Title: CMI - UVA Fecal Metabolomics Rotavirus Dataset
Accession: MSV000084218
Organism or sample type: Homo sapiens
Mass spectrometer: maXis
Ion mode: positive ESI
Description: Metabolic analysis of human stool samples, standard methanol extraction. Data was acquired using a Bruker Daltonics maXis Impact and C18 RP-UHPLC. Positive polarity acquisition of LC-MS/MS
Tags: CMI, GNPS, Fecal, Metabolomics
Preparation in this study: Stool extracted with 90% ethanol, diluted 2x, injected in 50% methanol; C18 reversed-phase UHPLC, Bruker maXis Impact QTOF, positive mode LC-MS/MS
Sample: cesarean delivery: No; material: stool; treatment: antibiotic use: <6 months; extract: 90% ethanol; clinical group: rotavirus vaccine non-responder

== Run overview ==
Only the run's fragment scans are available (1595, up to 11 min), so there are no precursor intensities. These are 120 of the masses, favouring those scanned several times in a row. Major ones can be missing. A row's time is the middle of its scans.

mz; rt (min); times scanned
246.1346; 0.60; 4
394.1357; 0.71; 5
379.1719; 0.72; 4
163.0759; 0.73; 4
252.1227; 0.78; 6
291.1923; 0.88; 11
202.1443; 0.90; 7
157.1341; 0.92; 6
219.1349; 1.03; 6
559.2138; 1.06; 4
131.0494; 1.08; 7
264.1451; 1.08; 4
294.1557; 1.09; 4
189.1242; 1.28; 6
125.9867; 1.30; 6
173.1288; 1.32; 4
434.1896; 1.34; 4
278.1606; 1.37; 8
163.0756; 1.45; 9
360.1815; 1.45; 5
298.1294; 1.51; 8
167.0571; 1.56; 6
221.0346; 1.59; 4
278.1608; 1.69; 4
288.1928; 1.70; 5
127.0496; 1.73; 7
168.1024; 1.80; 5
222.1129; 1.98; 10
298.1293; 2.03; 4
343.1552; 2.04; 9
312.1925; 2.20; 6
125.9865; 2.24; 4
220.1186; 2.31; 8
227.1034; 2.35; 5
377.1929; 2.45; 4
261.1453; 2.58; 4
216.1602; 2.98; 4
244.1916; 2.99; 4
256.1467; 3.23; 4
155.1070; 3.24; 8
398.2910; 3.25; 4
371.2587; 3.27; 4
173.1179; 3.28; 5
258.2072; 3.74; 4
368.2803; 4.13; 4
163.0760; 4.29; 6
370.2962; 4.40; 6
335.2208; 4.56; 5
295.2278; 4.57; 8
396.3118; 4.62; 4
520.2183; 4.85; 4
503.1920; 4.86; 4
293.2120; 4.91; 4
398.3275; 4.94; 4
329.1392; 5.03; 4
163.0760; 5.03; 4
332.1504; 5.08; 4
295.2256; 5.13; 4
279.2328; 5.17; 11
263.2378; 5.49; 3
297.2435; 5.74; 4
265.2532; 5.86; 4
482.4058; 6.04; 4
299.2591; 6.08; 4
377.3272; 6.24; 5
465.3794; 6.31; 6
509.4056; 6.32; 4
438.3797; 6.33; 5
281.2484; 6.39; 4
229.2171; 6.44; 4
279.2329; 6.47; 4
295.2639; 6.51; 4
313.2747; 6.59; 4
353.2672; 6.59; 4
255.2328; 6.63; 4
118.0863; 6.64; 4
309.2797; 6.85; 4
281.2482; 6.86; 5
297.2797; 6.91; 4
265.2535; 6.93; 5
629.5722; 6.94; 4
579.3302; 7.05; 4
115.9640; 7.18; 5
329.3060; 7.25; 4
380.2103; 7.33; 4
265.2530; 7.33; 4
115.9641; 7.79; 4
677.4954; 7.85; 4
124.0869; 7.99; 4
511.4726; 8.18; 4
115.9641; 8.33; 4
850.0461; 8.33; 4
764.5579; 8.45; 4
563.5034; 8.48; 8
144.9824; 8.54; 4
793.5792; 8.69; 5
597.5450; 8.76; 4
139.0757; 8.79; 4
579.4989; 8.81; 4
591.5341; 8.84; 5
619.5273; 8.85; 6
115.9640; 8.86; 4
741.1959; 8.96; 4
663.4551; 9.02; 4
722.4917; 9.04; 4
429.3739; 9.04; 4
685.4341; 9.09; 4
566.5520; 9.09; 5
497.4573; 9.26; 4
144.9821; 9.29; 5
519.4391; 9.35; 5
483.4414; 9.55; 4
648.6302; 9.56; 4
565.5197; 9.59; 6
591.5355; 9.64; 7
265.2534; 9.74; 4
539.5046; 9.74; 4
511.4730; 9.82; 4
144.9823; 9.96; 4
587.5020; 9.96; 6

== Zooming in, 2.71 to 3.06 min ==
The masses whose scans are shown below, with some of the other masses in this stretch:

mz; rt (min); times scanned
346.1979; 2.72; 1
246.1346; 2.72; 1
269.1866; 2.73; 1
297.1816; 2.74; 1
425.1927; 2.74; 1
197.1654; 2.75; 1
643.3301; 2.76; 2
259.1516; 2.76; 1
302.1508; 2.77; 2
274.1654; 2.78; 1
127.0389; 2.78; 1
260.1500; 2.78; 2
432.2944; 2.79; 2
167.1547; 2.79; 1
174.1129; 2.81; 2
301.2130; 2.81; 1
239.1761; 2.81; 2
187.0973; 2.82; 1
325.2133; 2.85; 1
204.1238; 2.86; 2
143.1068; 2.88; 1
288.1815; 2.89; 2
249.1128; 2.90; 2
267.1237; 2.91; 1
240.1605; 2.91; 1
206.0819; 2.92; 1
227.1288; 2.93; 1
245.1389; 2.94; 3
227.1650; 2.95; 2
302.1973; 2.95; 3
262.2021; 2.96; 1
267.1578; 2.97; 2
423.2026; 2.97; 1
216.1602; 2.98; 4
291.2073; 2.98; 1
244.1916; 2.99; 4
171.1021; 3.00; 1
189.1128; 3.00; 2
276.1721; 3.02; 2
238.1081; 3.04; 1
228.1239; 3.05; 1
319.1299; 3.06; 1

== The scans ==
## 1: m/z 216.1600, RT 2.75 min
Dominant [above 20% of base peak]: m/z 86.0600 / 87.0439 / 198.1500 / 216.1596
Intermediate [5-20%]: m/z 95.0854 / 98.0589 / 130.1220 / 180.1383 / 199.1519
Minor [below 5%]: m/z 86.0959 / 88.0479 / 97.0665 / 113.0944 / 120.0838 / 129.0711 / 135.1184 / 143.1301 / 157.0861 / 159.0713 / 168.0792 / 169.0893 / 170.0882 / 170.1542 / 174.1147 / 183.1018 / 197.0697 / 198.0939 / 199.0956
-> Likely formula C11H21NO3 ([M+H]+, ion C11H22NO3+).
Peaks: 86.0600 C4H8NO+; 86.0959 C5H12N+; 87.0439 C4H7O2+; 95.0854 C7H11+; 130.1220 C7H16NO+ (C4H6O2 lost); 180.1383 C11H18NO+ (2 H2O lost); 198.1500 C11H20NO2+ (H2O lost); 216.1596 C11H22NO3+ precursor

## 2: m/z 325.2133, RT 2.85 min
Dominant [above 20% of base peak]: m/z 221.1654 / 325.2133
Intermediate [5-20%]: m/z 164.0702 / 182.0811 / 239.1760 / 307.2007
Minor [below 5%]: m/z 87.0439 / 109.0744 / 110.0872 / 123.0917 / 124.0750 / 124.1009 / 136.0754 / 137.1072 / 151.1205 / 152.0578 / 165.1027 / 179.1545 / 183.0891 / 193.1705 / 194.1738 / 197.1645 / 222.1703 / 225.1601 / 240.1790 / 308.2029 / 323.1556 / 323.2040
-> Tentative composition C17H29N2O4+.
Peaks: 87.0439 C4H7O2+; 123.0917 C7H11N2+; 124.0750 C7H10NO+; 136.0754 C8H10NO+; 137.1072 C8H13N2+; 164.0702 C9H10NO2+; 165.1027 C9H13N2O+; 179.1545 C11H19N2+; 182.0811 C9H12NO3+; 193.1705 C12H21N2+; 197.1645 C11H21N2O+; 221.1654 C13H21N2O+; 225.1601 C12H21N2O2+; 239.1760 C13H23N2O2+ (C4H6O2 lost); 307.2007 C17H27N2O3+ (H2O lost); 325.2133 C17H29N2O4+ precursor

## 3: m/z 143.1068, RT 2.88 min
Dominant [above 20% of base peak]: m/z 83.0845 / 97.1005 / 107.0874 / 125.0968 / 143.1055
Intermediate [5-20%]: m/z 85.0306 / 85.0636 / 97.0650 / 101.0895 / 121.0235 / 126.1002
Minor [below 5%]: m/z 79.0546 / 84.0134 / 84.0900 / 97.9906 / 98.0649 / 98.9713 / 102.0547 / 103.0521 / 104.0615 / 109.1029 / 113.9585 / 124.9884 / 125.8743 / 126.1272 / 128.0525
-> Tentatively gamma-Octanolactone, CCCCC1CCC(=O)O1 or a related isomer (C8H14O2, [M+H]+). This scan alone may not settle the call.
Ranked candidates for C8H14O2 [M+H]+: gamma-Octanolactone, CCCCC1CCC(=O)O1: 23%; CCCC1CCCC(=O)O1: 16%; Cyclohexylacetic acid, O=C(O)CC1CCCCC1: 3%; none of these: 58%
Peaks: 97.0650 C6H9O+ (C2H6O lost); 97.1005 C7H13+ (CH2O2 lost); 125.0968 C8H13O+ (H2O lost); 143.1055 C8H15O2+ precursor

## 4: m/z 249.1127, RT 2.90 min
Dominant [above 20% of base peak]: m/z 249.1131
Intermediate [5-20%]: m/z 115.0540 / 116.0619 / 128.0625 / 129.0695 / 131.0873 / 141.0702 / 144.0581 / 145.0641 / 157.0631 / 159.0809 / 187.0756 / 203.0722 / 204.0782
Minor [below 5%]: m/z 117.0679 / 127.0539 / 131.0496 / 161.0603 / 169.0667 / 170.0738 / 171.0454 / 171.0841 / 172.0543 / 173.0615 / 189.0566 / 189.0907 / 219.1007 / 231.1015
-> Composition C14H17O4+; not identified further.
Peaks: 115.0540 C9H7+; 116.0619 C9H8+•; 127.0539 C10H7+; 128.0625 C10H8+•; 129.0695 C10H9+; 131.0496 C9H7O+; 141.0702 C11H9+; 144.0581 C10H8O+•; 145.0641 C10H9O+; 159.0809 C11H11O+ (C3H6O3 lost); 161.0603 C10H9O2+ (C4H8O2 lost); 187.0756 C12H11O2+ (C2H6O2 lost); 189.0907 C12H13O2+ (C2H4O2 lost); 204.0782 C12H12O3+•; 231.1015 C14H15O3+ (H2O lost); 249.1131 C14H17O4+ precursor

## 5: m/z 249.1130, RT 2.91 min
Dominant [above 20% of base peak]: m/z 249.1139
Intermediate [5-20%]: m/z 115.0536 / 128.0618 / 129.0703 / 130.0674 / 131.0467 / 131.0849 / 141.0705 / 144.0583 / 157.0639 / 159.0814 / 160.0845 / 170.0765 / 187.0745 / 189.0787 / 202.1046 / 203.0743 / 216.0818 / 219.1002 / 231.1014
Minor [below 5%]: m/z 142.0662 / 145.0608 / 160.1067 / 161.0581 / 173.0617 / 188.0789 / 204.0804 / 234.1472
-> Composition C14H17O4+; not identified further.

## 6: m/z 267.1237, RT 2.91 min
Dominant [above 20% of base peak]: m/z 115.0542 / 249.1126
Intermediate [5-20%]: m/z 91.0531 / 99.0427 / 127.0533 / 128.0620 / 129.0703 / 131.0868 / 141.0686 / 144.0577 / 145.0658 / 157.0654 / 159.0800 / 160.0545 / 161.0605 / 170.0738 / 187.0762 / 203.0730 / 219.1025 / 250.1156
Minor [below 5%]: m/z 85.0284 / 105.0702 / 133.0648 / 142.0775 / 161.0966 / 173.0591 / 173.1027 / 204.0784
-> Likely formula C14H18O5 ([M+H]+, ion C14H19O5+).
Peaks: 85.0284 C4H5O2+; 105.0702 C8H9+; 115.0542 C9H7+; 128.0620 C10H8+•; 129.0703 C10H9+; 133.0648 C9H9O+; 144.0577 C10H8O+•; 145.0658 C10H9O+; 157.0654 C11H9O+; 159.0800 C11H11O+; 161.0605 C10H9O2+; 161.0966 C11H13O+; 173.0591 C11H9O2+; 187.0762 C12H11O2+; 219.1025 C13H15O3+ (CH4O2 lost); 249.1126 C14H17O4+ (H2O lost)

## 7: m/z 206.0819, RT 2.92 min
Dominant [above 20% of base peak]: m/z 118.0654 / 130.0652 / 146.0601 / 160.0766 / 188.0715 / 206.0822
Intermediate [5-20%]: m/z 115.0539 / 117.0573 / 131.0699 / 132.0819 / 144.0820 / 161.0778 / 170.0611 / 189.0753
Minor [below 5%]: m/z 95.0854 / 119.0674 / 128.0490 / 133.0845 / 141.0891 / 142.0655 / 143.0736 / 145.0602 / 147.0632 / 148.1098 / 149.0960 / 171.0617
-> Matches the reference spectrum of Indolelactic acid. Formula C11H11NO3, ion [M+H]+, structure O=C(O)C(O)Cc1c[nH]c2ccccc12.
Peaks: 115.0539 C9H7+ (C2H5NO3 lost); 118.0654 C8H8N+ from *c1c[nH]c2ccccc12; 130.0652 C9H8N+ indolylmethyl (quinolinium); 132.0819 C9H10N+ from *Cc1c[nH]c2ccccc12; 142.0655 C10H8N+ (CH2O2 + H2O lost); 146.0601 C9H8NO+ (C2H4O2 lost); 160.0766 C10H10NO+ (CH2O2 lost); 170.0611 C11H8NO+ (2 H2O lost); 188.0715 C11H10NO2+ (H2O lost); 206.0822 C11H12NO3+ precursor

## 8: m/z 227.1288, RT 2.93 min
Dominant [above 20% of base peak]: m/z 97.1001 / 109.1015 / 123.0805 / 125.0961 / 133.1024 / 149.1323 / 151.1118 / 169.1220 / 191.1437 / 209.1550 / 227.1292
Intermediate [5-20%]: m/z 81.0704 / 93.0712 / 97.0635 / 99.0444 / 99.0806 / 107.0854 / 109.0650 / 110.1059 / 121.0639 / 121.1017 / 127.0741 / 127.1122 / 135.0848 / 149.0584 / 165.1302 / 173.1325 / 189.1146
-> Composition C12H19O4+; not identified further.
Peaks: 81.0704 C6H9+; 99.0444 C5H7O2+; 99.0806 C6H11O+; 107.0854 C8H11+; 109.0650 C7H9O+; 109.1015 C8H13+; 121.1017 C9H13+; 123.0805 C8H11O+; 125.0961 C8H13O+; 127.1122 C8H15O+; 149.1323 C11H17+ (CH2O4 lost); 151.1118 C10H15O+ (C2H4O3 lost); 169.1220 C10H17O2+ (C2H2O2 lost); 227.1292 C12H19O4+ precursor

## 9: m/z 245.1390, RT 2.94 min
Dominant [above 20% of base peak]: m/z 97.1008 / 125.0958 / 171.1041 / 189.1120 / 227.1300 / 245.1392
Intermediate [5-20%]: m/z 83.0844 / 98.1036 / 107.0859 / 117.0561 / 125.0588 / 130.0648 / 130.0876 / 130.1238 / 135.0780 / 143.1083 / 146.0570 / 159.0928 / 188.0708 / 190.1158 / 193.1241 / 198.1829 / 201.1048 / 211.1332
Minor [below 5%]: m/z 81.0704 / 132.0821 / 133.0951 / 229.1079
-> Composition C12H21O5+; not identified further. This scan alone may not settle the call.

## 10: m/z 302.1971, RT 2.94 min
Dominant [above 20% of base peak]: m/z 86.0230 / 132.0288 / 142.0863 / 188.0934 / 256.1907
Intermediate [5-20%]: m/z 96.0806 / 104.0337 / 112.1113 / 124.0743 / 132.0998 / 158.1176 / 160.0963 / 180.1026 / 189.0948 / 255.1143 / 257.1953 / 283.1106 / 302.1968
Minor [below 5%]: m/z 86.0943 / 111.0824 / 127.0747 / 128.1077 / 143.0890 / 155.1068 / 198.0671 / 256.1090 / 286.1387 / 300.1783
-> Likely formula C15H27NO5 ([M+H]+, ion C15H28NO5+).
Peaks: 86.0230 C3H4NO2+; 96.0806 C6H10N+; 104.0337 C3H6NO3+; 112.1113 C7H14N+; 132.0288 C4H6NO4+; 142.0863 C7H12NO2+; 158.1176 C8H16NO2+; 160.0963 C7H14NO3+; 256.1907 C14H26NO3+ (CH2O2 lost); 302.1968 C15H28NO5+ precursor

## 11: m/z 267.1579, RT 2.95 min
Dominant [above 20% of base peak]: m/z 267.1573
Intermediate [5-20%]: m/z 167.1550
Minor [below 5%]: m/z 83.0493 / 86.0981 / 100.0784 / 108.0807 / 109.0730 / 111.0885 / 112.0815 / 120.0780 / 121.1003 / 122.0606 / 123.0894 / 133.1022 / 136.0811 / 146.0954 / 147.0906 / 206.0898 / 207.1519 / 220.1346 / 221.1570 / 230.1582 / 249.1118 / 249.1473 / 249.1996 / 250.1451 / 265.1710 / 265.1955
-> Neutral losses: H2O to 249.1473, C6H10O4 to 121.1003. By mass alone: 108.0807 C7H10N+, 83.0493 C5H7O+.

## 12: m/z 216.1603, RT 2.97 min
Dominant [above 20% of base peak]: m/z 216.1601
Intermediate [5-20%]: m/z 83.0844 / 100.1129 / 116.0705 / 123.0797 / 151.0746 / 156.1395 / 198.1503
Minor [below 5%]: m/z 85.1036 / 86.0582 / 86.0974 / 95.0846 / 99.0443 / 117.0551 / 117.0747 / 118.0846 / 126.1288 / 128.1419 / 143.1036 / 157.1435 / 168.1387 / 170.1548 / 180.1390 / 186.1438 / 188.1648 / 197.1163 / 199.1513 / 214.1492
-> Likely formula C11H21NO3 ([M+H]+, ion C11H22NO3+).
Peaks: 86.0974 C5H12N+; 99.0443 C5H7O2+; 100.1129 C6H14N+; 116.0705 C5H10NO2+; 117.0551 C5H9O3+ (C6H13N lost); 123.0797 C8H11O+; 126.1288 C8H16N+ (C3H6O3 lost); 156.1395 C9H18NO+ (C2H4O2 lost); 168.1387 C10H18NO+ (CH4O2 lost); 170.1548 C10H20NO+ (CH2O2 lost); 180.1390 C11H18NO+ (2 H2O lost); 188.1648 C10H22NO2+ (CO lost); 216.1601 C11H22NO3+ precursor

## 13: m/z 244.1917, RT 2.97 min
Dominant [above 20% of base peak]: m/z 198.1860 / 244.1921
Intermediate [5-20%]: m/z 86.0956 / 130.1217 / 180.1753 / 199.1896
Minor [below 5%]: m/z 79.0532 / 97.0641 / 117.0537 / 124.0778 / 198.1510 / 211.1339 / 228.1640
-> Likely formula C13H25NO3 ([M+H]+, ion C13H26NO3+). This scan alone may not settle the call.
Peaks: 86.0956 C5H12N+; 180.1753 C12H22N+ (CH2O2 + H2O lost); 198.1860 C12H24NO+ (CH2O2 lost); 244.1921 C13H26NO3+ precursor

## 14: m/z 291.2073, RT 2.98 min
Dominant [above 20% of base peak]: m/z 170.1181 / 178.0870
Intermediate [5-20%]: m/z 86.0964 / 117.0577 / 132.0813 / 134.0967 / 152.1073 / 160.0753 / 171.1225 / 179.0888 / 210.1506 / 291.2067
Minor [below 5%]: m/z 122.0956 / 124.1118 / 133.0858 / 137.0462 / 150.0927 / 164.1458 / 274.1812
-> Tentative composition C17H27N2O2+.
Peaks: 86.0964 C5H12N+; 132.0813 C9H10N+; 134.0967 C9H12N+; 152.1073 C9H14NO+; 160.0753 C10H10NO+; 170.1181 C9H16NO2+; 178.0870 C10H12NO2+; 274.1812 C17H24NO2+ (NH3 lost); 291.2067 C17H27N2O2+ precursor

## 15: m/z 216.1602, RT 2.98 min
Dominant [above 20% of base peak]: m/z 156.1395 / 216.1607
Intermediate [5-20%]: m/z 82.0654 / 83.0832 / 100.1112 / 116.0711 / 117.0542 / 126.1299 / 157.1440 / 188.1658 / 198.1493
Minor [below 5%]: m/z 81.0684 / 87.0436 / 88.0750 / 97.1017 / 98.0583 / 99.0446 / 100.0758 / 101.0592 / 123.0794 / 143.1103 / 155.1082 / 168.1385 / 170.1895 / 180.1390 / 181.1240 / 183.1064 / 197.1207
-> Likely formula C11H21NO3 ([M+H]+, ion C11H22NO3+).

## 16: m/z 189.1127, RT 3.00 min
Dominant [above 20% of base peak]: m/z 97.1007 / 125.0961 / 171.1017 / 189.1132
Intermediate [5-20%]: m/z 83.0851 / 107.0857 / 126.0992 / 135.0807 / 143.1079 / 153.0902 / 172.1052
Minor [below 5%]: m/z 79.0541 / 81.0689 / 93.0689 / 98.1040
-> Putatively Azelaic acid (C9H16O4, [M+H]+): C(CCCCCCC(=O)O)C(=O)O Stereochemistry is not determined.
Peaks: 83.0851 C6H11+; 97.1007 C7H13+ (C2H4O4 lost); 107.0857 C8H11+; 125.0961 C8H13O+ (CH2O2 + H2O lost); 135.0807 C9H11O+ (3 H2O lost); 153.0902 C9H13O2+ (2 H2O lost); 171.1017 C9H15O3+ (H2O lost); 189.1132 C9H17O4+ precursor

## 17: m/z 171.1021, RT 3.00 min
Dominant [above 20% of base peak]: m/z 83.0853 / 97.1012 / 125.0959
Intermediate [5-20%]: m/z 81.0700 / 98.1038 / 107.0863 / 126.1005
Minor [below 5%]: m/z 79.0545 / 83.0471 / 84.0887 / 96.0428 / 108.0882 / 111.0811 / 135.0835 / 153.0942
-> Comes out with scan 16, and together they fit one molecule, C9H16O4, as [M+H]+ there and [M+H-H2O]+ here. The ion is then C9H15O3+.
Peaks: 79.0545 C6H7+ (C3H8O3 lost); 81.0700 C6H9+ (C3H6O3 lost); 83.0853 C6H11+ (C3H4O3 lost); 97.1012 C7H13+ (C2H2O3 lost); 107.0863 C8H11+ (CH2O2 + H2O lost); 125.0959 C8H13O+ (CH2O2 lost)

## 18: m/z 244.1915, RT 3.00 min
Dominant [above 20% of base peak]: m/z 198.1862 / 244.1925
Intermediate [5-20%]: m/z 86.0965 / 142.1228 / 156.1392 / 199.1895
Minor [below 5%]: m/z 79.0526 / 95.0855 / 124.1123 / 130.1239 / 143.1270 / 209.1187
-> Likely formula C13H25NO3 ([M+H]+, ion C13H26NO3+).
Peaks: 86.0965 C5H12N+; 142.1228 C8H16NO+; 156.1392 C9H18NO+ (C4H8O2 lost); 198.1862 C12H24NO+ (CH2O2 lost); 244.1925 C13H26NO3+ precursor

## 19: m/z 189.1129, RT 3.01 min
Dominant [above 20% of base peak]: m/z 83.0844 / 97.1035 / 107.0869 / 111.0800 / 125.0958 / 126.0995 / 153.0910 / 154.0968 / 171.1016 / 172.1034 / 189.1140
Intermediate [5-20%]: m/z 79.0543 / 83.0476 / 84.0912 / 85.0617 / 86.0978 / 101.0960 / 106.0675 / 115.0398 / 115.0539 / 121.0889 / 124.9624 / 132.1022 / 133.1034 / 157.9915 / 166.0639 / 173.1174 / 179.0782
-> Neutral losses: H2O to 171.1016, 2 H2O to 153.0910, CH2O2 + H2O to 125.0958. By mass alone: 173.1174 C9H17O3+, 171.1016 C9H15O3+, 132.1022 C6H14NO2+, 115.0539 C9H7+, 101.0960 C6H13O+.

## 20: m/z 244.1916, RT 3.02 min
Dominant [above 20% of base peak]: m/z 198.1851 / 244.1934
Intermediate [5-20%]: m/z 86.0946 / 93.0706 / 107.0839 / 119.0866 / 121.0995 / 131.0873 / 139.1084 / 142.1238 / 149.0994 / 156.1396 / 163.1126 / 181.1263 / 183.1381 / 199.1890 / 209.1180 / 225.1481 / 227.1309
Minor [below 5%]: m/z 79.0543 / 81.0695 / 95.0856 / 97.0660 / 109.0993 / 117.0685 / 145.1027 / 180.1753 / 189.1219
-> Composition C13H26NO3+; not identified further. This scan alone may not settle the call.
Peaks: 79.0543 C6H7+; 81.0695 C6H9+; 93.0706 C7H9+; 95.0856 C7H11+; 119.0866 C9H11+; 163.1126 C11H15O+; 180.1753 C12H22N+ (CH2O2 + H2O lost); 183.1381 C11H19O2+ (C2H7NO lost); 198.1851 C12H24NO+ (CH2O2 lost); 244.1934 C13H26NO3+ precursor

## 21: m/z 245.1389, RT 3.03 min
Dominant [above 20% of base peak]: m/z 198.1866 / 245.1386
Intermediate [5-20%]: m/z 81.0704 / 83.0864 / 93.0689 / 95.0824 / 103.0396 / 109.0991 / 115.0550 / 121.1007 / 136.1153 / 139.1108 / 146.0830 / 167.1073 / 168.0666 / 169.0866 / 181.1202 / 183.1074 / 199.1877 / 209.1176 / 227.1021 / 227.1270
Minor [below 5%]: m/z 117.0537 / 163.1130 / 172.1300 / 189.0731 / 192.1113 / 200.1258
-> Composition C12H21O5+; not identified further. This scan alone may not settle the call. Some main peaks are unassigned, so the spectrum may be mixed.

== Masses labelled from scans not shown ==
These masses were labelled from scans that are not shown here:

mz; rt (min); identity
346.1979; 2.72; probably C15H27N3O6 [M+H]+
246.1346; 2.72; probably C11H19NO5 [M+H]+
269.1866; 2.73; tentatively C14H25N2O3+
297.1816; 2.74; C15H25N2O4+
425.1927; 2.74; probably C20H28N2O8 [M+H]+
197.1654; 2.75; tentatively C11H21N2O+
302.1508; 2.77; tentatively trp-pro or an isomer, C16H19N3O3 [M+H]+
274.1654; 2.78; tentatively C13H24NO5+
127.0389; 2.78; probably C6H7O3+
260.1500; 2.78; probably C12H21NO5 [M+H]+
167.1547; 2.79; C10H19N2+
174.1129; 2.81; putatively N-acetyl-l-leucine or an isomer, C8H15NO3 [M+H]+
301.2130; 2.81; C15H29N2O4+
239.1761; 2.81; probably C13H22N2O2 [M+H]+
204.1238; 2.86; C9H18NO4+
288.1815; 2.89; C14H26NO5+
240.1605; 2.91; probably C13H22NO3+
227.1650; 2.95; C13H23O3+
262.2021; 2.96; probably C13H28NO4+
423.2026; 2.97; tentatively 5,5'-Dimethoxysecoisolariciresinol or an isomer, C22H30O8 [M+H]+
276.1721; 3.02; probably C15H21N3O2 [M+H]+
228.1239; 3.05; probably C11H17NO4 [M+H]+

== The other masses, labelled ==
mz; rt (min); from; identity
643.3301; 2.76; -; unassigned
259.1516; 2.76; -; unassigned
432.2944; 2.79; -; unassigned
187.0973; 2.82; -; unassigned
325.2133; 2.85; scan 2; tentatively C17H29N2O4+
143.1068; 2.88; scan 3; tentatively gamma-Octanolactone or an isomer, C8H14O2 [M+H]+
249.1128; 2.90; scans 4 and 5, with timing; probably [M+H-H2O]+ of the molecule that gives 267.1237 (C14H18O5)
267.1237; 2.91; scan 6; probably C14H18O5 [M+H]+
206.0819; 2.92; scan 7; putatively Indolelactic acid, C11H11NO3 [M+H]+
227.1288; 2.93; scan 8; C12H19O4+
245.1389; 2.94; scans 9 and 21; probably C12H21O5+
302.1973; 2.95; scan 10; probably C15H27NO5 [M+H]+
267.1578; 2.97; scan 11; unassigned
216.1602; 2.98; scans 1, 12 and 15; probably C11H21NO3 [M+H]+
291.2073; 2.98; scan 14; tentatively C17H27N2O2+
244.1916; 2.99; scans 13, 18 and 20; probably C13H25NO3 [M+H]+
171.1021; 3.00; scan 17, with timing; probably [M+H-H2O]+ of the molecule that gives 189.1128 (putatively Azelaic acid)
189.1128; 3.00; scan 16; putatively Azelaic acid, C9H16O4 [M+H]+
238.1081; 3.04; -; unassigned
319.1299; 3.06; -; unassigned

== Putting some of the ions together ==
- At 2.91 min, 2 masses probably come from one molecule, C14H18O5: 267.1237 [M+H]+ and 249.1128 [M+H-H2O]+.
- At 3.00 min, 2 masses probably come from one molecule, putatively Azelaic acid (C9H16O4): 189.1128 [M+H]+ and 171.1021 [M+H-H2O]+.